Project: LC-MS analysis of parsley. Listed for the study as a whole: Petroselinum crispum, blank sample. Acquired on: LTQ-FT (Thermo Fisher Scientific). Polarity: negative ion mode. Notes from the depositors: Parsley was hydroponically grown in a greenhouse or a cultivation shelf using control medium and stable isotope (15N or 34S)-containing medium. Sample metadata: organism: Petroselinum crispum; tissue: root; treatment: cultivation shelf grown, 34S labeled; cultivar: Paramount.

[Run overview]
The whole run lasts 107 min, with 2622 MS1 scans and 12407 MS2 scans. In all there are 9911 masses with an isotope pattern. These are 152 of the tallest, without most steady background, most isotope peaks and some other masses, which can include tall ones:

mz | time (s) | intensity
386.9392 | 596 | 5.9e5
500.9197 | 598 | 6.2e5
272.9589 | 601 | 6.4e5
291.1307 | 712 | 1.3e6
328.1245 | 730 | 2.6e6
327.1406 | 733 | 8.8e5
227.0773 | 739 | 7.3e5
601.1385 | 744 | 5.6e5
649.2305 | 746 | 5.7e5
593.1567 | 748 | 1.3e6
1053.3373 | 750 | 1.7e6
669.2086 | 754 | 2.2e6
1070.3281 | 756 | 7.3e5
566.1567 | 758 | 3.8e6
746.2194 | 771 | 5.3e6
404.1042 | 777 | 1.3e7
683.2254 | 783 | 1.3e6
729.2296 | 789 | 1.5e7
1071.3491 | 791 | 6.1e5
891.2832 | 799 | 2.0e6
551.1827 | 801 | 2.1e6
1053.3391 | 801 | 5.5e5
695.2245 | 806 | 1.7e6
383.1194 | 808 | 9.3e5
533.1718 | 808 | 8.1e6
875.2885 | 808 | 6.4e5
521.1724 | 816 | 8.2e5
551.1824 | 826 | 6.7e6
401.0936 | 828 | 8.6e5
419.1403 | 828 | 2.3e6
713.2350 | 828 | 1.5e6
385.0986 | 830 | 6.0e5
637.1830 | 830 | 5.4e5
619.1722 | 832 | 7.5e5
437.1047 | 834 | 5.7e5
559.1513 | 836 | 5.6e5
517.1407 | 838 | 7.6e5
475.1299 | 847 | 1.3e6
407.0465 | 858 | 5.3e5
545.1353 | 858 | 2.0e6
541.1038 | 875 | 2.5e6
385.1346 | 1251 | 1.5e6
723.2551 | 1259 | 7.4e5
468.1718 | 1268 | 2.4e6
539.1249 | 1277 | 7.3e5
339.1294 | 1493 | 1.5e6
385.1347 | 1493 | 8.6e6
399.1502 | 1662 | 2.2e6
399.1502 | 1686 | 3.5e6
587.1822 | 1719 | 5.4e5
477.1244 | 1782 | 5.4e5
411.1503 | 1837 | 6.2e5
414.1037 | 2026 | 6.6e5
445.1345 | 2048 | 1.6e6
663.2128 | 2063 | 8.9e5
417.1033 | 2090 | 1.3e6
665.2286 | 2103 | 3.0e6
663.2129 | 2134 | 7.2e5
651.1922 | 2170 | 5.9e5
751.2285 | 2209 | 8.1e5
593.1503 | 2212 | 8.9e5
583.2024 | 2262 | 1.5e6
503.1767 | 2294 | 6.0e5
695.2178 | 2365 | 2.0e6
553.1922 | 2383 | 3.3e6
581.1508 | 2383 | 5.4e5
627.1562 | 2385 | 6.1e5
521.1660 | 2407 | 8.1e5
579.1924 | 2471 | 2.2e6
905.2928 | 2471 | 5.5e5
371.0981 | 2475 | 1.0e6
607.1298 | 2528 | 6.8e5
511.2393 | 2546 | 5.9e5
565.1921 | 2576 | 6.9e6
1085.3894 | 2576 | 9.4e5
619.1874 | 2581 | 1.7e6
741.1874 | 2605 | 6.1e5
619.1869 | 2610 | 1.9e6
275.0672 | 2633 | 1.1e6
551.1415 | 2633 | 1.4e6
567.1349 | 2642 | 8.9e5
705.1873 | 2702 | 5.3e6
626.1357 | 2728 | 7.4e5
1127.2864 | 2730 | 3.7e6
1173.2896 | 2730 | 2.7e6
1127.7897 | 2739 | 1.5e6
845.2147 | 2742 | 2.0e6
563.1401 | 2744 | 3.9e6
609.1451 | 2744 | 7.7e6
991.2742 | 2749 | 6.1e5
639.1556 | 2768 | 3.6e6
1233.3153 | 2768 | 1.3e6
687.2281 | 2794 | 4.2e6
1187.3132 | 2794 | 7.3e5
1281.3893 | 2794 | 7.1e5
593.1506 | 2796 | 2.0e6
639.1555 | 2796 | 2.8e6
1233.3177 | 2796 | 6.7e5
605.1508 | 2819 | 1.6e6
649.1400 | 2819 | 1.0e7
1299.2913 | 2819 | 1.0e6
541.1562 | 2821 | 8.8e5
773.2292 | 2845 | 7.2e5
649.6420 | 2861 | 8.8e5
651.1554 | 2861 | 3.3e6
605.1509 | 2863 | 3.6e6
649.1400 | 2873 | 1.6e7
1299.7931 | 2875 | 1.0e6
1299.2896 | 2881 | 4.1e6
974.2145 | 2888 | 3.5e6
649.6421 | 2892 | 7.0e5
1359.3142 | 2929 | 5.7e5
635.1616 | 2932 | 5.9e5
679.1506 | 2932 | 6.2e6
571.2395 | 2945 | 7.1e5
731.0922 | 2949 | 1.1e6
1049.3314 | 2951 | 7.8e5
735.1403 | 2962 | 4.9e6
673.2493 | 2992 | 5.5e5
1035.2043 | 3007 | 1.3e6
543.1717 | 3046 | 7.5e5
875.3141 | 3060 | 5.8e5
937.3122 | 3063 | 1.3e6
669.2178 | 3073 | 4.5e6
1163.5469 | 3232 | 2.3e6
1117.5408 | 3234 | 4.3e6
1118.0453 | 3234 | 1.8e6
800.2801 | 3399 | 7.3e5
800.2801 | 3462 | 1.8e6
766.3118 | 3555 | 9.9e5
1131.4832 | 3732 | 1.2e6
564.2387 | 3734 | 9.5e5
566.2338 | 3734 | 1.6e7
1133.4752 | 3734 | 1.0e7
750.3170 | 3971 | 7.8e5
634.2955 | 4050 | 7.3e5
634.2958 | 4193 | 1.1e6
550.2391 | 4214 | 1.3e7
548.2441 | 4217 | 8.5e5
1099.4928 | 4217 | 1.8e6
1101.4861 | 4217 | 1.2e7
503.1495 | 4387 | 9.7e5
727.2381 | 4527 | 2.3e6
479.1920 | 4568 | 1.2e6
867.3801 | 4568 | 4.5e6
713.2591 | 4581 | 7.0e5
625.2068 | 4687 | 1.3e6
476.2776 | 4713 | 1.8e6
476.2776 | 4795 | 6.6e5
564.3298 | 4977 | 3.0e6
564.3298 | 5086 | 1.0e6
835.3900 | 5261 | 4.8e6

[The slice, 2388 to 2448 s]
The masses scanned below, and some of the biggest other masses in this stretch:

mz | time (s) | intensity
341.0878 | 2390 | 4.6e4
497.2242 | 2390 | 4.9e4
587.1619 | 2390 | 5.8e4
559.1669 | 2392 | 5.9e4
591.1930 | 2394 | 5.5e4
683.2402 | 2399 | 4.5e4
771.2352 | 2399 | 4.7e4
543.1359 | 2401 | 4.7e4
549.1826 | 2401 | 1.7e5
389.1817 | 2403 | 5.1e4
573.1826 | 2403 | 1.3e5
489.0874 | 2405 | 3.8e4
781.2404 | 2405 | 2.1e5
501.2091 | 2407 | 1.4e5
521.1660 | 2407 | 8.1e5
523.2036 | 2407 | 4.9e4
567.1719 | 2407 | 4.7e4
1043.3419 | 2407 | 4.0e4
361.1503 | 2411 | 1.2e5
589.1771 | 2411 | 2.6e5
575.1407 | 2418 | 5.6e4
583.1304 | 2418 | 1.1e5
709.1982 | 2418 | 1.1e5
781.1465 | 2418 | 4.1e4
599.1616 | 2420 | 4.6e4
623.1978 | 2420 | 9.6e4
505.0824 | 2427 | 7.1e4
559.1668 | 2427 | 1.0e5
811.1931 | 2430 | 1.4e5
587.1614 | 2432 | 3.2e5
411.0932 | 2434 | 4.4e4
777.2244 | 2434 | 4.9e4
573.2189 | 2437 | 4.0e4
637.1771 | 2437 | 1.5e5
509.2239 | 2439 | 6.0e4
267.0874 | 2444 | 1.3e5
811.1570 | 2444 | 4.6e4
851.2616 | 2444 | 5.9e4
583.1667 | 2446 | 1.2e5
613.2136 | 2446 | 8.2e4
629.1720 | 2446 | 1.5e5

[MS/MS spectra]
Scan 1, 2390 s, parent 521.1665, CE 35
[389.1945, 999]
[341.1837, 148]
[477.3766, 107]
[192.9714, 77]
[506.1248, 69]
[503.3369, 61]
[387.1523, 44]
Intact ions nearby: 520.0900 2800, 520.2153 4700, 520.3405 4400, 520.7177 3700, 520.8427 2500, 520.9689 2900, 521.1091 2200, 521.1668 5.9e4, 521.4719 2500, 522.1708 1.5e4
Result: Composition C25H29O12-; not identified further. This scan alone may not settle the call.

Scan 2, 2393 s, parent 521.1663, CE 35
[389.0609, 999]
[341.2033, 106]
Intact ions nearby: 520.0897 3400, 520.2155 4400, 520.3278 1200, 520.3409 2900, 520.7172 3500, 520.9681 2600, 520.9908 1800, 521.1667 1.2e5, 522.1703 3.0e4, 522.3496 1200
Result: Composition C25H29O12-; not identified further. This scan alone may not settle the call. Much of the strong signal is not assigned to this ion.

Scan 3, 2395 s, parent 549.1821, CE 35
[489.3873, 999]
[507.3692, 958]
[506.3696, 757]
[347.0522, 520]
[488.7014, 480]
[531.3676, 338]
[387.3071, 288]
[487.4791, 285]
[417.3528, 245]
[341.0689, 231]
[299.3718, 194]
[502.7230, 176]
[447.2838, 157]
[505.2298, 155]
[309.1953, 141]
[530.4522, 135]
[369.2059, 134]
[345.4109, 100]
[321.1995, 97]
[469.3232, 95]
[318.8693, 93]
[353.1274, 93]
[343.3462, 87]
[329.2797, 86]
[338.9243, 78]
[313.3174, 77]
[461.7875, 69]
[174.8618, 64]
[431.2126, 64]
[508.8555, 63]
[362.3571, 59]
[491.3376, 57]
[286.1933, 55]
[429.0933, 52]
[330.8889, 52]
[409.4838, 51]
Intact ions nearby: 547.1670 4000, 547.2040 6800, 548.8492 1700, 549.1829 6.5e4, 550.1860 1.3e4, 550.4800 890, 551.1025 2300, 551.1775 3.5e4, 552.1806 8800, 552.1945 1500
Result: Tentative composition C23H33O15-. This scan alone may not settle the call. Much of the strong signal is not assigned to this ion.

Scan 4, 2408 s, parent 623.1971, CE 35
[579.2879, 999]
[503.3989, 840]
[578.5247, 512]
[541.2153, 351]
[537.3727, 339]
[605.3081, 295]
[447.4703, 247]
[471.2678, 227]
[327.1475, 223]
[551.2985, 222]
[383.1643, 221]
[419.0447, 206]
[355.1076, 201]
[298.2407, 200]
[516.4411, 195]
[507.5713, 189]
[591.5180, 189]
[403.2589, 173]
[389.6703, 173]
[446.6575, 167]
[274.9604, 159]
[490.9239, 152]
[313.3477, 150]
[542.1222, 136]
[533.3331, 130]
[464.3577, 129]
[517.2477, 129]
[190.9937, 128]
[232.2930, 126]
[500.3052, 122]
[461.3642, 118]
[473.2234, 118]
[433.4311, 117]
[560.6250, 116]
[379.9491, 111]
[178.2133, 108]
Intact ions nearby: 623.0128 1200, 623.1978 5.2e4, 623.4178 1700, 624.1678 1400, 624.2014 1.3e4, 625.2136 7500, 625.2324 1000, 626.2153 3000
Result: Tentative composition C29H35O15-. This scan alone may not settle the call. Much of the strong signal is not assigned to this ion.

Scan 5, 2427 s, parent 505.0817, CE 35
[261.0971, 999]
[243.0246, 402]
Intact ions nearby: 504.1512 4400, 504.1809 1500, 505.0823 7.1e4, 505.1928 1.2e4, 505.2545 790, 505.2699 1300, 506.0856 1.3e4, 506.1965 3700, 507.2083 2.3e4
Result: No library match. Formula candidates: C15H27N2O11P2S- 0.12.

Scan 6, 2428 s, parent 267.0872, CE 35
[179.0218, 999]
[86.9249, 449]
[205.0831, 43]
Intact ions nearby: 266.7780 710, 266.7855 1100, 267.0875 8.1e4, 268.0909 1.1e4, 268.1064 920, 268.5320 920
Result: Tentative composition C13H15O6-. Much of the strong signal is not assigned to this ion.

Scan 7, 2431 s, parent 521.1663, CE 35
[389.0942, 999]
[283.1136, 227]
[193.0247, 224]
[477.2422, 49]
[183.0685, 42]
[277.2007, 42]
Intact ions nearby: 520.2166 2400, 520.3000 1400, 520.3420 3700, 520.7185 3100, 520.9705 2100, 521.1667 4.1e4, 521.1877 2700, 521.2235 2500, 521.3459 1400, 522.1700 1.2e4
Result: Tentative composition C25H29O12-. This scan alone may not settle the call. Much of the strong signal is not assigned to this ion.

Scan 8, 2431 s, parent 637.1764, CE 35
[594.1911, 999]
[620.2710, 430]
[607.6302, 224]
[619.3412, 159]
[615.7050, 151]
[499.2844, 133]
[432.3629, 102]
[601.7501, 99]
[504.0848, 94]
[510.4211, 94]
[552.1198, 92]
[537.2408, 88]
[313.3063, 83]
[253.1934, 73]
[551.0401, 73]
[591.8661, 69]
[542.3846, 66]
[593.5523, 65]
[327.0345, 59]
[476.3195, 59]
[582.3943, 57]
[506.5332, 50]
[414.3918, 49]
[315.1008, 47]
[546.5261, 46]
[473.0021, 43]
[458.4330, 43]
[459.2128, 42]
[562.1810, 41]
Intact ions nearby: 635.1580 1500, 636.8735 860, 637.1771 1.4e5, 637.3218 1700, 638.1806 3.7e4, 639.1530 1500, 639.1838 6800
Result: Tentative composition C29H33O16-. Much of the strong signal is not assigned to this ion.

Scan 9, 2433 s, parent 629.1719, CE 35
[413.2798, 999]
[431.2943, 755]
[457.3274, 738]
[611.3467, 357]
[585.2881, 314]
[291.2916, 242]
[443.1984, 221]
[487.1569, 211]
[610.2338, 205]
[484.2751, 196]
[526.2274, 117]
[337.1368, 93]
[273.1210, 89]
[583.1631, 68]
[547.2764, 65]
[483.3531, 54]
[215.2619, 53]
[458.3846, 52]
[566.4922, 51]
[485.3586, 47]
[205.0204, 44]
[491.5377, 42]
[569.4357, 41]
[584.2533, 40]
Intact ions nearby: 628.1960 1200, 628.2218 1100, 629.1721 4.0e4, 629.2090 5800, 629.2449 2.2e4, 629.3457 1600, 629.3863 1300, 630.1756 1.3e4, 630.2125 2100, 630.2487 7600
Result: Tentative composition C27H33O17-. Another ion of the same compound would help confirm this. Much of the strong signal is not assigned to this ion.

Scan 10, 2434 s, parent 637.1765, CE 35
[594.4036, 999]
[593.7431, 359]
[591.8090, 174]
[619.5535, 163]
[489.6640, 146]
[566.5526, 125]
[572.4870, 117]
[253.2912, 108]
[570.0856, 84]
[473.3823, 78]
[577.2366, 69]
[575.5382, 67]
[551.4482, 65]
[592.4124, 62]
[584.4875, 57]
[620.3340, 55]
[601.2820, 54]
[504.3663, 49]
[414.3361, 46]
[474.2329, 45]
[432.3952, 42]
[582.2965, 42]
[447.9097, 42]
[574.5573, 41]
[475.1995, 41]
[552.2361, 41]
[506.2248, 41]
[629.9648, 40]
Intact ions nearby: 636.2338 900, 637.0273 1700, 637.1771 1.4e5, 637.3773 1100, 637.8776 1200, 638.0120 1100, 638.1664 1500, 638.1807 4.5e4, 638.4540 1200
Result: Tentative composition C29H33O16-. Much of the strong signal is not assigned to this ion.

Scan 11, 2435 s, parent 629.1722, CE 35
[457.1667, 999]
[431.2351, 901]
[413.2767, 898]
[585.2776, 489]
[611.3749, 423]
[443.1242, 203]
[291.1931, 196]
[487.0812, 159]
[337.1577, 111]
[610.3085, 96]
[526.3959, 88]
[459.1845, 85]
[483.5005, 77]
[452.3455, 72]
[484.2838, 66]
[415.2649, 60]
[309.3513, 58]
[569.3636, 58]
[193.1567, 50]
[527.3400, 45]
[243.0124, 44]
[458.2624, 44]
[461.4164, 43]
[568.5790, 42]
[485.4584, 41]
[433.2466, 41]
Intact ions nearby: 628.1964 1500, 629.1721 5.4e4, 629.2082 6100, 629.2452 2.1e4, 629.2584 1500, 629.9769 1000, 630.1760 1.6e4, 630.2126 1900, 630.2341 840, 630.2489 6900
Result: Tentative composition C27H33O17-. Another ion of the same compound would help confirm this. Much of the strong signal is not assigned to this ion.

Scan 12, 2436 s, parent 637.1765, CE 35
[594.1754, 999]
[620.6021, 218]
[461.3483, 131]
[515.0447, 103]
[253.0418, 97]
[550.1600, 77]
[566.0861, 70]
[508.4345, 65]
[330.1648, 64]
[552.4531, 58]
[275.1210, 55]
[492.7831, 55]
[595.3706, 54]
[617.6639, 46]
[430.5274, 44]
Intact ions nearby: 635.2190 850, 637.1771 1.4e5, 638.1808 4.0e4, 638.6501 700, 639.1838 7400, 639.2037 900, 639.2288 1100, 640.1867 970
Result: Tentative composition C29H33O16-. This scan alone may not settle the call. Much of the strong signal is not assigned to this ion.

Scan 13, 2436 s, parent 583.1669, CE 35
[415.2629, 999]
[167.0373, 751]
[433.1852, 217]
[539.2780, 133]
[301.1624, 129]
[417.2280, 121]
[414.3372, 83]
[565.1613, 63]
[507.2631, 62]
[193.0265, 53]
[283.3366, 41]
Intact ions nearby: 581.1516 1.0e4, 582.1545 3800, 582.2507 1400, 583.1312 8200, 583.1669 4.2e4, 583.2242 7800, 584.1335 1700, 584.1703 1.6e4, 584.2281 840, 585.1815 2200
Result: Tentative composition C26H31O15-. Much of the strong signal is not assigned to this ion.

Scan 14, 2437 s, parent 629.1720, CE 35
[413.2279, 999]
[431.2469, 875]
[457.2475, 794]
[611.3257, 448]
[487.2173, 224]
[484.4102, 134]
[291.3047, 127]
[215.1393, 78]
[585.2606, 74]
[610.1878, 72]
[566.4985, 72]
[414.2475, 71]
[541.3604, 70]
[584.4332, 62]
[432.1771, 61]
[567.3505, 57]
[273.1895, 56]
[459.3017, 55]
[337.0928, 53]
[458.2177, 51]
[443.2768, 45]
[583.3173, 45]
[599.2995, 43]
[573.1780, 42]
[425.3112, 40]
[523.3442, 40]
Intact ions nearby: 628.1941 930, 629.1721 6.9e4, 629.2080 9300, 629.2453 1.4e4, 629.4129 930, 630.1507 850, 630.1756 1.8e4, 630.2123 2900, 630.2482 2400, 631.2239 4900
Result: Tentative composition C27H33O17-. Another ion of the same compound would help confirm this. Much of the strong signal is not assigned to this ion.

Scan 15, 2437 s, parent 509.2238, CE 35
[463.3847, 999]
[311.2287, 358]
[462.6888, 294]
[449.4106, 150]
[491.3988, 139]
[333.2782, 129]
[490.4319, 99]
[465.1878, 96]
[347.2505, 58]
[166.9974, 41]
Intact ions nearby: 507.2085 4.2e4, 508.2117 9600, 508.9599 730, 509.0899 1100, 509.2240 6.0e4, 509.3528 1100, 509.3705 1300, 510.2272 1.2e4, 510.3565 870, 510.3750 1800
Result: Tentative composition C22H37O13-. This scan alone may not settle the call. Much of the strong signal is not assigned to this ion.

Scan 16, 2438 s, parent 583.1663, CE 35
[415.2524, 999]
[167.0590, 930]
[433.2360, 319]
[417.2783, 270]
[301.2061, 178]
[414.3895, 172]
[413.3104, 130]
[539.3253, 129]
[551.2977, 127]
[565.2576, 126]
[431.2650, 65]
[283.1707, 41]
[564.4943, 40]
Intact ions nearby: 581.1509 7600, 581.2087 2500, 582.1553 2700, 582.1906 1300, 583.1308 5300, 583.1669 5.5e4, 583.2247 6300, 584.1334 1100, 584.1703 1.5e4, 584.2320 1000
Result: Tentative composition C26H31O15-. This scan alone may not settle the call. Much of the strong signal is not assigned to this ion.

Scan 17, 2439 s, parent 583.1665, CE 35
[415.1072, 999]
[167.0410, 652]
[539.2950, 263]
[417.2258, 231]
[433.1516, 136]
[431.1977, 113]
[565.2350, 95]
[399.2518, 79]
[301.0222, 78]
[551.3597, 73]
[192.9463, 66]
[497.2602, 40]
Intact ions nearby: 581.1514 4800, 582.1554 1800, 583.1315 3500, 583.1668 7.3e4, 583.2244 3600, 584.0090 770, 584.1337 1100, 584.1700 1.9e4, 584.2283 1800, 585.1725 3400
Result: Tentative composition C26H31O15-. This scan alone may not settle the call.

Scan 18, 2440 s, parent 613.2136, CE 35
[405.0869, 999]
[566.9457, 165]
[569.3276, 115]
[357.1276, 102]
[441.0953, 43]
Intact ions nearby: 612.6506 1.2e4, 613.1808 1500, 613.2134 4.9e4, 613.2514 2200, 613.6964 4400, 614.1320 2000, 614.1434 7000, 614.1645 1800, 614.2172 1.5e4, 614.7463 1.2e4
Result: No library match. Formula candidates: C32H32F3N2O7- 0.99. If right, neutral C32H33F3N2O7, [M-H]-. Assuming C32H32F3N2O7-: assigned ions: 441.0953 C24H16F3O5-, 405.0869 C23H12F3N2O2-.

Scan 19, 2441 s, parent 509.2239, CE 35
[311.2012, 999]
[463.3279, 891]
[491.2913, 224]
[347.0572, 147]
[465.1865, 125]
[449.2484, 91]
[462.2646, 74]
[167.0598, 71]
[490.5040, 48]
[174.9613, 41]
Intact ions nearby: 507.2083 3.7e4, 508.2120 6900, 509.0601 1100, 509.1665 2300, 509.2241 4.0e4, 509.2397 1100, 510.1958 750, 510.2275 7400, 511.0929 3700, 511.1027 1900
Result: Tentative composition C22H37O13-. This scan alone may not settle the call. Much of the strong signal is not assigned to this ion.

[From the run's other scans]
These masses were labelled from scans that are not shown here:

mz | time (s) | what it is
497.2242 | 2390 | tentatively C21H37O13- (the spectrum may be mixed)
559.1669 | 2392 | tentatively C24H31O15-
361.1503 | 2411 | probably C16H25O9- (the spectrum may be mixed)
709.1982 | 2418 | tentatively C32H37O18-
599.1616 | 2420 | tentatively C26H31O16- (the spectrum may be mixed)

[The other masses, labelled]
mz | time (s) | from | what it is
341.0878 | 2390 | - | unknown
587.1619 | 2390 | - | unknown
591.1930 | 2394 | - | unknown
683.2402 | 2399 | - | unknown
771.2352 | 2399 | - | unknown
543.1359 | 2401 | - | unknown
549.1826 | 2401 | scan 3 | tentatively C23H33O15- (the spectrum may be mixed)
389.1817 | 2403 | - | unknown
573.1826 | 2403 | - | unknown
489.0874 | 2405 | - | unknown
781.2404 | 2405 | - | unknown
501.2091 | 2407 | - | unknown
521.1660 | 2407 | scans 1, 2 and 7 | probably C25H29O12-, which with 567.1719 and 1043.3419 fits [M-H]- of C25H30O12
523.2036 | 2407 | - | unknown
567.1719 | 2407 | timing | probably [M+HCOO]- of the molecule that gives 521.1660 (C25H30O12)
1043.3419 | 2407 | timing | probably [2M-H]- of the molecule that gives 521.1660 (C25H30O12)
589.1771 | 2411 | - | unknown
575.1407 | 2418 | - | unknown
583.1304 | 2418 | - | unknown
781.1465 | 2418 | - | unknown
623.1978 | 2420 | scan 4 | tentatively C29H35O15- (the spectrum may be mixed)
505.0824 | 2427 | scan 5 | unknown
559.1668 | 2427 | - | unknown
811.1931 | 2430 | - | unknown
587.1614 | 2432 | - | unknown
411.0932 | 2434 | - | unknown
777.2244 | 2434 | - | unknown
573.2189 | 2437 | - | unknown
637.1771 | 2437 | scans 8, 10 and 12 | tentatively C29H33O16- (the spectrum may be mixed)
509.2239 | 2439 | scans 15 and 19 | tentatively C22H37O13- (the spectrum may be mixed)
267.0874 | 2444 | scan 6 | tentatively C13H15O6- (the spectrum may be mixed)
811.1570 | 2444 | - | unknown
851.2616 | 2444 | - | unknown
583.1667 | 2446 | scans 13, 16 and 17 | tentatively C26H31O15- (the spectrum may be mixed)
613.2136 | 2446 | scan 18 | unknown
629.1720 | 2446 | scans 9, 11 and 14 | tentatively C27H33O17- (the spectrum may be mixed)

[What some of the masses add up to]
- At 2407 s, 3 masses probably come from one molecule, C25H30O12: 521.1660 [M-H]-, 567.1719 [M+HCOO]- and 1043.3419 [2M-H]-.